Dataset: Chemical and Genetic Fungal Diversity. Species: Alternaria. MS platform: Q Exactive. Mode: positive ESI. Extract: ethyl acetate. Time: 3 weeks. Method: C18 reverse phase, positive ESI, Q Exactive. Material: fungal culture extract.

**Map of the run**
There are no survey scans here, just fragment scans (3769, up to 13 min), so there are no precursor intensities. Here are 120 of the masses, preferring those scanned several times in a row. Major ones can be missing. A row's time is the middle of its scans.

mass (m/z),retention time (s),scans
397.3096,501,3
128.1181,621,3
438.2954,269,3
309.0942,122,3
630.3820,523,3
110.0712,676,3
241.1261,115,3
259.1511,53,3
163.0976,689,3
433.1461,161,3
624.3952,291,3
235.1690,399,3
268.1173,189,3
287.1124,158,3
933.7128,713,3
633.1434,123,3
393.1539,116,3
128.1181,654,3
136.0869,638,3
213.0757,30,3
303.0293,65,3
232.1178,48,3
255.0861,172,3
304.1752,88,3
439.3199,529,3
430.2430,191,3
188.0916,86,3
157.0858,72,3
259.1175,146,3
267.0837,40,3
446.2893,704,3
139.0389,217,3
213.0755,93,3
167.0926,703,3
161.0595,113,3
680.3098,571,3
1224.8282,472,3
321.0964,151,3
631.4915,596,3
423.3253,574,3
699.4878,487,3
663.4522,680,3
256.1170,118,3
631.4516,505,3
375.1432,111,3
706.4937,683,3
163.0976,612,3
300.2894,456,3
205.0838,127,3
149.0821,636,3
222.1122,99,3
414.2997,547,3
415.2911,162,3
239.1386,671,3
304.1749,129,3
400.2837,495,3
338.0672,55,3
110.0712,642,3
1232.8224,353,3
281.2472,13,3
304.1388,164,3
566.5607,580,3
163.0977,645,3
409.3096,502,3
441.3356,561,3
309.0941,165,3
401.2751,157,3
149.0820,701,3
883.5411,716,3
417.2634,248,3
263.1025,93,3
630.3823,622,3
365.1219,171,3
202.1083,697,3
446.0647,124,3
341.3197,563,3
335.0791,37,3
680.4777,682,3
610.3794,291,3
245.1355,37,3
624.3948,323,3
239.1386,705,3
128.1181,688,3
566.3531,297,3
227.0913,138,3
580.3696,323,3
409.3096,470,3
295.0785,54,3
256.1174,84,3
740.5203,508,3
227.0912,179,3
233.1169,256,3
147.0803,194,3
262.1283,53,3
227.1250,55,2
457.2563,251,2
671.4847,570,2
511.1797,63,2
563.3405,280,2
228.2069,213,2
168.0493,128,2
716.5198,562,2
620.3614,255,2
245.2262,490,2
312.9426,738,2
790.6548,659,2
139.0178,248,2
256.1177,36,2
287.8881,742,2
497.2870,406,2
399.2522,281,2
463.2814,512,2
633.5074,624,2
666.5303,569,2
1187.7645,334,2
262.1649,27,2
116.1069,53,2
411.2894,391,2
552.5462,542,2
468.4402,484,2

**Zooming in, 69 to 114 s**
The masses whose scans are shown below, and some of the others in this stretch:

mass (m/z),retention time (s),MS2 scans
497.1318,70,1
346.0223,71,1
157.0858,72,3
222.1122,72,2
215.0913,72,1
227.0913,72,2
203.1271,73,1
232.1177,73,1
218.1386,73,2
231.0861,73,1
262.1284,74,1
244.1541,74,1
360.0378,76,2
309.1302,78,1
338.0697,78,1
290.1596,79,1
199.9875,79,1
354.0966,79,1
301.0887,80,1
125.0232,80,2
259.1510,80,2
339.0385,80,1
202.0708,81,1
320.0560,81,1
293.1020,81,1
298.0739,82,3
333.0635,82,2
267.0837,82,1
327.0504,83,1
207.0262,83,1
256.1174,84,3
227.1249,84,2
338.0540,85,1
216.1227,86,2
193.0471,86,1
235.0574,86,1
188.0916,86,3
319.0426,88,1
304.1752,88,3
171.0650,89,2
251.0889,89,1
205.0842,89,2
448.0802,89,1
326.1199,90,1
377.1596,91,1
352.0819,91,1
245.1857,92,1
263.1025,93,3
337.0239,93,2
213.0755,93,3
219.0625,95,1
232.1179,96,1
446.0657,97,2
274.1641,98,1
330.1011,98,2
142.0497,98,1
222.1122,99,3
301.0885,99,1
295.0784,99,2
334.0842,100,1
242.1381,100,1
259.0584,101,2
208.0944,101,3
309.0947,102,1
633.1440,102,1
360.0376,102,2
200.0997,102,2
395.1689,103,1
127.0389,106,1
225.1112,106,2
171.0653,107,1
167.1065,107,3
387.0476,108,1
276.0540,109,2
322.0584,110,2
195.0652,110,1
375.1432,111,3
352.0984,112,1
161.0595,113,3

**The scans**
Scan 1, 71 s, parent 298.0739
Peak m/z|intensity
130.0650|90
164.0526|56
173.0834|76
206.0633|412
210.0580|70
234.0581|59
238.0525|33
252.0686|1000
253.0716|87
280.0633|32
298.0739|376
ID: C13H16NO5S+; most likely C13H15NO5S as [M+H]+. No structure assigned.
Peak formulas, by exact mass: 130.0650 = C9H8N+ | 164.0526 = C9H10NS+ | 206.0633 = C11H12NOS+ | 210.0580 = C10H12NO2S+ | 234.0581 = C12H12NO2S+ | 252.0686 = C12H14NO3S+ | 298.0739 = C13H16NO5S+ (precursor)

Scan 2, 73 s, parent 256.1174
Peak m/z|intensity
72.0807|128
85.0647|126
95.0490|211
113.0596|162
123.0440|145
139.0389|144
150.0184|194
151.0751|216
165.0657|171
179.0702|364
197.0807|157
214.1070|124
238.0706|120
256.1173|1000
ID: The ion is C12H18NO5+.
Peak formulas, by exact mass: 72.0807 = C4H10N+ | 85.0647 = C5H9O+ | 95.0490 = C6H7O+ | 113.0596 = C6H9O2+ | 123.0440 = C7H7O2+ | 139.0389 = C7H7O3+ | 151.0751 = C9H11O2+ | 179.0702 = C10H11O3+ | 197.0807 = C10H13O4+ | 214.1070 = C10H16NO4+ | 256.1173 = C12H18NO5+ (precursor)

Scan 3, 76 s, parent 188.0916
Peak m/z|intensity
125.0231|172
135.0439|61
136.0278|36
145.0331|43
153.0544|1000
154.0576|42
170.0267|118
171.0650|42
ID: C8H14NO4+; most likely C8H10O4 as [M+NH4]+. No structure assigned. Class: Furans.
Peak formulas, by exact mass: 125.0231 = C6H5O3+ | 135.0439 = C8H7O2+ | 153.0544 = C8H9O3+ | 171.0650 = C8H11O4+

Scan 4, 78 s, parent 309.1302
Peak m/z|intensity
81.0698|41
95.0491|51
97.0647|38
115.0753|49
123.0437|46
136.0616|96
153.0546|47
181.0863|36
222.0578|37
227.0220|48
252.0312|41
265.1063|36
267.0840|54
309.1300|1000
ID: C14H22NaO6+; most likely C14H22O6 as [M+Na]+. No structure assigned. A better scan would help confirm this.
Peak formulas, by exact mass: 81.0698 = C6H9+ | 95.0491 = C6H7O+ | 97.0647 = C6H9O+ | 115.0753 = C6H11O2+ | 123.0437 = C7H7O2+ | 153.0546 = C8H9O3+ | 181.0863 = C10H13O3+ | 267.0840 = C11H16NaO6+ | 309.1300 = C14H22NaO6+ (precursor)

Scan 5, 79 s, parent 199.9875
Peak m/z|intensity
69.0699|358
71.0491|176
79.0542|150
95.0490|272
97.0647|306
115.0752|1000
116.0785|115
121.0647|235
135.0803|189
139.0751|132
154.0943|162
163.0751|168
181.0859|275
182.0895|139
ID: Probably not a sample metabolite as such: iron adduct ion, FeC5H8N2O3+. A better scan would help confirm this.

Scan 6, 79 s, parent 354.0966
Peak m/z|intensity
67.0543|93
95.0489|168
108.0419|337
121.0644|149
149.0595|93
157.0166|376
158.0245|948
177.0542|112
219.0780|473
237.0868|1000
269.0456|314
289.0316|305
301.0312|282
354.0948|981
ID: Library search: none. No confident formula. Fragments with one fitting formula: 121.0644 C8H9O+, 95.0489 C6H7O+, 67.0543 C5H7+.

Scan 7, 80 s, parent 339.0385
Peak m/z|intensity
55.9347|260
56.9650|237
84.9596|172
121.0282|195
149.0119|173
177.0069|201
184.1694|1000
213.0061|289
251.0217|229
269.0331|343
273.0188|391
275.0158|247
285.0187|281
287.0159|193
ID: Probably not a sample metabolite as such: iron adduct ion, FeC13H17NO6+. A better scan would help confirm this.

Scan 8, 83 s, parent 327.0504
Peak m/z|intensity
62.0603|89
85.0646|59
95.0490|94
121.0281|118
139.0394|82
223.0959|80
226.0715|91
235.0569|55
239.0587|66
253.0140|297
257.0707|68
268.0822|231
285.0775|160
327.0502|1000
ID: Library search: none. No confident formula. Fragments with one fitting formula: 139.0394 C7H7O3+, 95.0490 C6H7O+, 85.0646 C5H9O+, 62.0603 C2H8NO+.

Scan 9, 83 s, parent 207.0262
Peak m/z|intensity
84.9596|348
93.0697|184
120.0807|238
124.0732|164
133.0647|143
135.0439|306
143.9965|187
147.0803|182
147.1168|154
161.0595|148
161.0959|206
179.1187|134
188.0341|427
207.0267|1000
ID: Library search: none. No confident formula.

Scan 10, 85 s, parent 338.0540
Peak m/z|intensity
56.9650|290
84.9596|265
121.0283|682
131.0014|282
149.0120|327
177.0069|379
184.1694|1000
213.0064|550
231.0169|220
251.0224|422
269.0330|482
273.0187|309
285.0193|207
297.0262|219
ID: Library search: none. No confident formula.

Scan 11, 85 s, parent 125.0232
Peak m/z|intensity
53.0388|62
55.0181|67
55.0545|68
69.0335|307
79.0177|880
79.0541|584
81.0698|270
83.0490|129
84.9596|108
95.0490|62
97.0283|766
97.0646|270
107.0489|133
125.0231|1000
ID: C6H5O3+; most likely C6H4O3 as [M+H]+. No structure assigned.
Candidates for C6H4O3 [M+H]+, with the chance of each: 2,5-Furandicarboxaldehyde, O=Cc1ccc(C=O)o1: 0.03 | 6-oxopyran-3-carbaldehyde, O=Cc1ccc(=O)oc1: 0.03 | 2-(5-oxofuran-2-ylidene)acetaldehyde, O=CC=C1C=CC(=O)O1: 0.03 | 7,8-dioxabicyclo[4.2.0]octa-1,3,5-trien-2-ol, Oc1cccc2ooc12: 0.03 | something else: 0.88
Peak formulas, by exact mass: 53.0388 = C4H5+ | 55.0181 = C3H3O+ | 69.0335 = C4H5O+ | 79.0177 = C5H3O+ | 97.0283 = C5H5O2+ | 125.0231 = C6H5O3+ (precursor)

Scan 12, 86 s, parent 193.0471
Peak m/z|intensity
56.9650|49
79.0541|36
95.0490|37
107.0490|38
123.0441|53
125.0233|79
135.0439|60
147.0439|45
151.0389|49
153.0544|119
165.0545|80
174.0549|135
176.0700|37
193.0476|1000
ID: Appears at about the same time as scan 3, and the two masses fit one molecule, C8H10O4, as [M+NH4]+ there and [M+Na]+ here. The ion is then C8H10NaO4+.

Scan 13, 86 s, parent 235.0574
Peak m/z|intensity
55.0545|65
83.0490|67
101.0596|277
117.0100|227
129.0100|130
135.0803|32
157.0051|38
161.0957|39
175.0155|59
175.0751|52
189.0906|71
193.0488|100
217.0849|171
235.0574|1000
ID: Ion formula probably C10H12NaO5+.

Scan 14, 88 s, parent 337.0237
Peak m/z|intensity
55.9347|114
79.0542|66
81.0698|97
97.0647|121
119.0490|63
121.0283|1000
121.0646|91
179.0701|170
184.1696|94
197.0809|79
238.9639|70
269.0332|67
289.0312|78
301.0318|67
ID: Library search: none. No confident formula. Fragments with one fitting formula: 121.0646 C8H9O+, 97.0647 C6H9O+, 81.0698 C6H9+, 79.0542 C6H7+.

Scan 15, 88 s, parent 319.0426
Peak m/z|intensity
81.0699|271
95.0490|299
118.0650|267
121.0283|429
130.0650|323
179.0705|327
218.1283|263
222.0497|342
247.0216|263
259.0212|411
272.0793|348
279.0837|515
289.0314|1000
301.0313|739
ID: C13H12NaO8+; most likely C13H12O8 as [M+Na]+. No structure assigned.
Peak formulas, by exact mass: 81.0699 = C6H9+ | 95.0490 = C6H7O+ | 121.0283 = C7H5O2+ | 179.0705 = C10H11O3+ | 247.0216 = C10H8NaO6+ | 259.0212 = C11H8NaO6+ | 289.0314 = C12H10NaO7+ | 301.0313 = C13H10NaO7+

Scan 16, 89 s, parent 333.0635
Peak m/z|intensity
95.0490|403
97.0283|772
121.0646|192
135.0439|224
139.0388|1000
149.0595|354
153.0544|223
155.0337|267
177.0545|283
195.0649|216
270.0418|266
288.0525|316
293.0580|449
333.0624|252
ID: Probably not a sample metabolite as such: calcium adduct ion, CaC15H17O6+.

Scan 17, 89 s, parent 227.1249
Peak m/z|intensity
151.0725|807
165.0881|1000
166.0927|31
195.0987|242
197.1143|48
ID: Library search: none. Tentative formulas, best first: C10H20NaO4+ 0.09. Losses from the precursor: CH4O to 195.0987.

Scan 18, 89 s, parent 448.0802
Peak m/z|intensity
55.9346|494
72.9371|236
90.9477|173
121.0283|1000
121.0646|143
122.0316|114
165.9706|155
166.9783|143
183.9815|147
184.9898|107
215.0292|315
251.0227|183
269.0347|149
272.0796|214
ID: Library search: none. No confident formula. Fragments with one fitting formula: 121.0646 C8H9O+.

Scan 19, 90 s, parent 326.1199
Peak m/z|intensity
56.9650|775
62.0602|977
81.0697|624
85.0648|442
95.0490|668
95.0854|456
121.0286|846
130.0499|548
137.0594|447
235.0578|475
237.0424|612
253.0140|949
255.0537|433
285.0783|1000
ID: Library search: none. No confident formula. Losses from the precursor: C3H9NO2 to 235.0578. Fragments with one fitting formula: 130.0499 C5H8NO3+, 95.0854 C7H11+, 95.0490 C6H7O+, 85.0648 C5H9O+, 81.0697 C6H9+, 62.0602 C2H8NO+.

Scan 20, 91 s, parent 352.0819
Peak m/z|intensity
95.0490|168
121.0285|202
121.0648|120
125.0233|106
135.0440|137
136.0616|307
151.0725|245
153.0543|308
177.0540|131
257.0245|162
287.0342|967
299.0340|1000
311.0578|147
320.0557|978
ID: [M+NH4]+ of C13H16Cl2N2O4; best candidate, uncertain: CC(=O)Nc1ccc(C(O)C(CO)NC(=O)C(Cl)Cl)cc1. Class: Benzene and substituted derivatives. A better scan would help confirm this.
Candidates for C13H16Cl2N2O4 [M+NH4]+, with the chance of each: CC(=O)Nc1ccc(C(O)C(CO)NC(=O)C(Cl)Cl)cc1: 0.60 | something else: 0.40
Peak formulas, by exact mass: 95.0490 = C6H7O+ | 121.0285 = C7H5O2+ | 121.0648 = C8H9O+ | 125.0233 = C6H5O3+ | 135.0440 = C8H7O2+ | 153.0543 = C8H9O3+ | 177.0540 = C10H9O3+ | 257.0245 = C11H11Cl2N2O+ | 287.0342 = C12H13Cl2N2O2+ | 299.0340 = C13H13Cl2N2O2+ | 320.0557 = C12H16Cl2N3O3+

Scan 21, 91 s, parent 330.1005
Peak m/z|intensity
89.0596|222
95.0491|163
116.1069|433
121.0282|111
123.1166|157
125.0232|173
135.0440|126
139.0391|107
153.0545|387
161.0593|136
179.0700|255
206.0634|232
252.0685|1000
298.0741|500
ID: C14H20NO6S+; most likely C14H19NO6S as [M+H]+. No structure assigned. A better scan would help confirm this.
Peak formulas, by exact mass: 89.0596 = C4H9O2+ | 95.0491 = C6H7O+ | 116.1069 = C6H14NO+ | 121.0282 = C7H5O2+ | 123.1166 = C9H15+ | 125.0232 = C6H5O3+ | 135.0440 = C8H7O2+ | 139.0391 = C7H7O3+ | 153.0545 = C8H9O3+ | 161.0593 = C10H9O2+ | 179.0700 = C10H11O3+ | 206.0634 = C11H12NOS+ | 252.0685 = C12H14NO3S+ | 298.0741 = C13H16NO5S+

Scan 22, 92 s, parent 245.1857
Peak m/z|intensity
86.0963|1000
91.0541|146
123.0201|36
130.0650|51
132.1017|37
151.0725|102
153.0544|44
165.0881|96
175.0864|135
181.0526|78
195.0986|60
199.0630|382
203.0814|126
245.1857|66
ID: C12H25N2O3+; most likely C12H24N2O3 as [M+H]+. No structure assigned. Class: Carboxylic acids and derivatives.
Candidates for C12H24N2O3 [M+H]+, with the chance of each: Isoleucylisoleucine, CCC(C)C(N)C(=O)NC(C(=O)O)C(C)CC: 0.09 | H-Leu-Ile-OH, CCC(C)C(NC(=O)C(N)CC(C)C)C(=O)O: 0.08 | Leucylleucine, CC(C)CC(N)C(=O)NC(CC(C)C)C(=O)O: 0.07 | H-Ile-Leu-OH, CCC(C)C(N)C(=O)NC(CC(C)C)C(=O)O: 0.05 | something else: 0.71
Peak formulas, by exact mass: 86.0963 = C5H12N+ | 91.0541 = C7H7+ | 130.0650 = C9H8N+ | 245.1857 = C12H25N2O3+ (precursor)

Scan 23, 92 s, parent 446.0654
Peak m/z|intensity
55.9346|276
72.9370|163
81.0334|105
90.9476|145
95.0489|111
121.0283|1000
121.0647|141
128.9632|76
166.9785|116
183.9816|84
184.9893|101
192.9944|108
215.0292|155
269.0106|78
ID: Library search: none. No confident formula. Fragments with one fitting formula: 121.0647 C8H9O+, 95.0489 C6H7O+, 81.0334 C5H5O+.

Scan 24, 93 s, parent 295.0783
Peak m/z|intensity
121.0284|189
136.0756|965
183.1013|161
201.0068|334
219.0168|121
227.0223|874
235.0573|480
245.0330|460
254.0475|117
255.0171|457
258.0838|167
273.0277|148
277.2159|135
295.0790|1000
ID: The ion is C12H16NaO7+. A better scan would help confirm this. Some main peaks are unassigned, so the spectrum may be mixed.

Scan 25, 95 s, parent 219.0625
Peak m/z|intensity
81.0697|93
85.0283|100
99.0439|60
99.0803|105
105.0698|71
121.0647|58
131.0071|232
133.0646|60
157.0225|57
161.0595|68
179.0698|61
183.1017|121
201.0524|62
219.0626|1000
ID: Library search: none. No confident formula. Losses from the precursor: H2O to 201.0524. Fragments with one fitting formula: 121.0647 C8H9O+, 105.0698 C8H9+, 99.0803 C6H11O+, 99.0439 C5H7O2+, 85.0283 C4H5O2+, 81.0697 C6H9+.

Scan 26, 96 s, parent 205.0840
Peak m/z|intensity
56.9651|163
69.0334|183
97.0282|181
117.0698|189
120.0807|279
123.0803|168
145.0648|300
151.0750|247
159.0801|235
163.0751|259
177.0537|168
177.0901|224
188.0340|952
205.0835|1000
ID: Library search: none. No confident formula. Losses from the precursor: CO to 177.0901, C2H4 to 177.0537. Fragments with one fitting formula: 123.0803 C8H11O+, 117.0698 C9H9+, 97.0282 C5H5O2+, 69.0334 C4H5O+.

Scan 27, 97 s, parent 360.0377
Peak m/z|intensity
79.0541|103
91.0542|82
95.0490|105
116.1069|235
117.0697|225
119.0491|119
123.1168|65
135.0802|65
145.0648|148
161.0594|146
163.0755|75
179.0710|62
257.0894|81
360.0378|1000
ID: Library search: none. Tentative formulas, best first: C12H17ClNNaO6P+ 0.12. Fragments with one fitting formula: 135.0802 C9H11O+, 123.1168 C9H15+, 117.0697 C9H9+, 116.1069 C6H14NO+, 95.0490 C6H7O+, 91.0542 C7H7+, 79.0541 C6H7+. Often a marker: 91.0542 (benzyl or tropylium); isomers are possible.

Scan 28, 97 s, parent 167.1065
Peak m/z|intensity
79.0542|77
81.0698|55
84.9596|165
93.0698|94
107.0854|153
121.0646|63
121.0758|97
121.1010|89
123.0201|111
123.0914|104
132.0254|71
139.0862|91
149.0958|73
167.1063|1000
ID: The ion is C10H15O2+. A better scan would help confirm this.
Candidates for C10H14O2 [M+H]+, with the chance of each: Nepetalactone, CC1=COC(=O)C2C(C)CCC12: 0.09 | Wine lactone, CC1=CC2OC(=O)C(C)C2CC1: 0.08 | Mintlactone, CC1=C2CCC(C)CC2OC1=O: 0.05 | something else: 0.78
Peak formulas, by exact mass: 79.0542 = C6H7+ | 81.0698 = C6H9+ | 93.0698 = C7H9+ | 107.0854 = C8H11+ | 121.0646 = C8H9O+ | 149.0958 = C10H13O+ | 167.1063 = C10H15O2+ (precursor)

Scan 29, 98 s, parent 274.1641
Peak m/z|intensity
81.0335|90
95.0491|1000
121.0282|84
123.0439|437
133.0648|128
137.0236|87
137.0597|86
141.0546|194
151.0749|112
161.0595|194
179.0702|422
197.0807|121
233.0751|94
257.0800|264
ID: C13H24NO5+; most likely C13H20O5 as [M+NH4]+. No structure assigned.
Peak formulas, by exact mass: 81.0335 = C5H5O+ | 95.0491 = C6H7O+ | 121.0282 = C7H5O2+ | 123.0439 = C7H7O2+ | 133.0648 = C9H9O+ | 137.0236 = C7H5O3+ | 137.0597 = C8H9O2+ | 141.0546 = C7H9O3+ | 161.0595 = C10H9O2+ | 179.0702 = C10H11O3+ | 197.0807 = C10H13O4+

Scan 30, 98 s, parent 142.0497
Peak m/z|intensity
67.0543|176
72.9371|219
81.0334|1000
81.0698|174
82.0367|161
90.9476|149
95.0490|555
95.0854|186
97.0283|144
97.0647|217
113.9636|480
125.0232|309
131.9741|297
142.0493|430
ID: The ion is C6H8NO3+. A better scan would help confirm this.

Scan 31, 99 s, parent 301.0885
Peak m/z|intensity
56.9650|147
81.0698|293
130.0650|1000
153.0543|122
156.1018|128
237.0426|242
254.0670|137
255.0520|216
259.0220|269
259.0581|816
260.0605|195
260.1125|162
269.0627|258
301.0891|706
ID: Reads as metal adduct ion.

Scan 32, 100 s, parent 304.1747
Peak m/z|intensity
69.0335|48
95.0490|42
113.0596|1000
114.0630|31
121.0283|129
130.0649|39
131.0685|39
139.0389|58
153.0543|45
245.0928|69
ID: Ion formula probably C14H26NO6+.
Peak formulas, by exact mass: 69.0335 = C4H5O+ | 95.0490 = C6H7O+ | 113.0596 = C6H9O2+ | 121.0283 = C7H5O2+ | 139.0389 = C7H7O3+ | 153.0543 = C8H9O3+

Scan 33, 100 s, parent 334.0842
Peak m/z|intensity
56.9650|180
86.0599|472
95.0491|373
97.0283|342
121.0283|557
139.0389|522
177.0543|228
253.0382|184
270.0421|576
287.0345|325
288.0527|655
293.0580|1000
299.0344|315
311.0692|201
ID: Probably not a sample metabolite as such: calcium adduct ion, CaC17H19O3Na+.

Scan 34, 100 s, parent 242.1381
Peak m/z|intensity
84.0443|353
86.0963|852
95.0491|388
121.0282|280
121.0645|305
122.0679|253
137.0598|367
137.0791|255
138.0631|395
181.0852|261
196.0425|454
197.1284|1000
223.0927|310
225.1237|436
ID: Ion formula probably C12H20NO4+.
Peak formulas, by exact mass: 95.0491 = C6H7O+ | 121.0282 = C7H5O2+ | 121.0645 = C8H9O+ | 137.0598 = C8H9O2+ | 181.0852 = C10H13O3+

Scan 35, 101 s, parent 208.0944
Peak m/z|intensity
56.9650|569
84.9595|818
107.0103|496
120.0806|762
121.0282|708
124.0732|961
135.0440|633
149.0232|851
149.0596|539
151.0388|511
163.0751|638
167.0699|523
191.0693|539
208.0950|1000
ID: C9H15NNaO3+; most likely C9H15NO3 as [M+Na]+. No structure assigned. This ion alone may not settle the call.
Peak formulas, by exact mass: 107.0103 = C4H4NaO2+ | 120.0806 = C8H10N+ | 121.0282 = C7H5O2+ | 124.0732 = C5H11NNaO+ | 135.0440 = C8H7O2+ | 149.0596 = C9H9O2+ | 167.0699 = C9H11O3+ | 208.0950 = C9H15NNaO3+ (precursor)

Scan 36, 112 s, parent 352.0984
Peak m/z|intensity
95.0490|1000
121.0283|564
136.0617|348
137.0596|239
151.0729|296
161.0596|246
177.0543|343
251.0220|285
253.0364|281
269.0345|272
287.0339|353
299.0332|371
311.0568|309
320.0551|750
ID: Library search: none. No confident formula. Fragments with one fitting formula: 136.0617 C5H6N5+, 95.0490 C6H7O+. Often a marker: 136.0617 (protonated adenine); isomers are possible.

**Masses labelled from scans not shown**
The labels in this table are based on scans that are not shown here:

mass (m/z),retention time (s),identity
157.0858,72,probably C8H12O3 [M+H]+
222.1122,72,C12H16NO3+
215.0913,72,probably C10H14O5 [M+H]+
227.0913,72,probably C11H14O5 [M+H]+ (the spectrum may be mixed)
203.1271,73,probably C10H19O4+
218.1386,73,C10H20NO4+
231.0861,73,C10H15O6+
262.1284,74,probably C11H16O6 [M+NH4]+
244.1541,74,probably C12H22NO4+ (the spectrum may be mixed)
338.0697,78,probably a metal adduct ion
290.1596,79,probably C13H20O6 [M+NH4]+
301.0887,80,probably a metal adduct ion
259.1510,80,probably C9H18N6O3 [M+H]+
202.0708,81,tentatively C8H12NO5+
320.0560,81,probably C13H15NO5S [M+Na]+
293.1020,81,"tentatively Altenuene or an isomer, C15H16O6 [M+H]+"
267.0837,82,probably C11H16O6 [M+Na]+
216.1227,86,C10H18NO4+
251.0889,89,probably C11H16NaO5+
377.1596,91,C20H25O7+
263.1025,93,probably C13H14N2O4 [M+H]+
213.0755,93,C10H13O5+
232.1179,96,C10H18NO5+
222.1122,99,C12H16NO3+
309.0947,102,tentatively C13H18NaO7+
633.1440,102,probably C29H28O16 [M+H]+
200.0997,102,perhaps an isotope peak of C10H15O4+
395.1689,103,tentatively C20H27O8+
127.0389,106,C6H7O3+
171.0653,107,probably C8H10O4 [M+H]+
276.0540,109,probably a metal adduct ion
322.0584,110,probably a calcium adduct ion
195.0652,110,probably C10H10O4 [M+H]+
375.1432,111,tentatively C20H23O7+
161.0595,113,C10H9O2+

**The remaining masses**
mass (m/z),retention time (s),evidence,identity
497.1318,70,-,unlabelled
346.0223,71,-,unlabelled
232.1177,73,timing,probably [M+NH4]+ of the molecule that gives 215.0913 (C10H14O5)
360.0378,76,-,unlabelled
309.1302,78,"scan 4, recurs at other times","probably C14H22O6 [M+Na]+ (perhaps background, or a peak's tail)"
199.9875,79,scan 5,probably an iron adduct ion
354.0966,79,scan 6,unlabelled
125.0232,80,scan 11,probably C6H4O3 [M+H]+
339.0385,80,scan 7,probably an iron adduct ion
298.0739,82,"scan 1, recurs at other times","probably C13H15NO5S [M+H]+ (perhaps background, or a peak's tail)"
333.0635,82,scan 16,probably a calcium adduct ion
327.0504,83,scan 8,unlabelled
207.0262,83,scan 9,unlabelled
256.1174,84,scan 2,C12H18NO5+
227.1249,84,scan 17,unlabelled
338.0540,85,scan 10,unlabelled
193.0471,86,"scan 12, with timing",probably [M+Na]+ of the molecule that gives 188.0916 (C8H10O4)
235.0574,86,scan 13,tentatively C10H12NaO5+
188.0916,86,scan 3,probably C8H10O4 [M+NH4]+
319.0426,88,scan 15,probably C13H12O8 [M+Na]+
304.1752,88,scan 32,tentatively C14H26NO6+
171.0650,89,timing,probably [M+H]+ of the molecule that gives 188.0916 (C8H10O4)
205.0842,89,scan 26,unlabelled
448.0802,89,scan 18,unlabelled
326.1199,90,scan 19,unlabelled
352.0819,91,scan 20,"tentatively CC(=O)Nc1ccc(C(O)C(CO)NC(=O)C(Cl)Cl)cc1, C13H16Cl2N2O4 [M+NH4]+"
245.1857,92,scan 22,probably C12H24N2O3 [M+H]+
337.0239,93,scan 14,unlabelled
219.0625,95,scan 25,unlabelled
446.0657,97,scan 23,unlabelled
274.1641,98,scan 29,probably C13H20O5 [M+NH4]+
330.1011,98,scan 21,probably C14H19NO6S [M+H]+
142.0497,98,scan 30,probably C6H8NO3+
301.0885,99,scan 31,probably a metal adduct ion
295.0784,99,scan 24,probably C12H16NaO7+ (the spectrum may be mixed)
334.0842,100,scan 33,probably a calcium adduct ion
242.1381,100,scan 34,tentatively C12H20NO4+
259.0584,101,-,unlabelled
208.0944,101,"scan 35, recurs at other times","probably C9H15NO3 [M+Na]+ (perhaps background, or a peak's tail)"
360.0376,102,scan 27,unlabelled
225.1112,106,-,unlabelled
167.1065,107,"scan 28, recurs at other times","probably C10H15O2+ (perhaps background, or a peak's tail)"
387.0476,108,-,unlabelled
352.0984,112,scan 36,unlabelled

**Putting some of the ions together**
- At 72 s, 2 masses probably come from one molecule, C10H14O5: 215.0913 [M+H]+ and 232.1177 [M+NH4]+.
- At 86 s, 3 masses probably come from one molecule, C8H10O4: 188.0916 [M+NH4]+, 171.0650 [M+H]+ and 193.0471 [M+Na]+.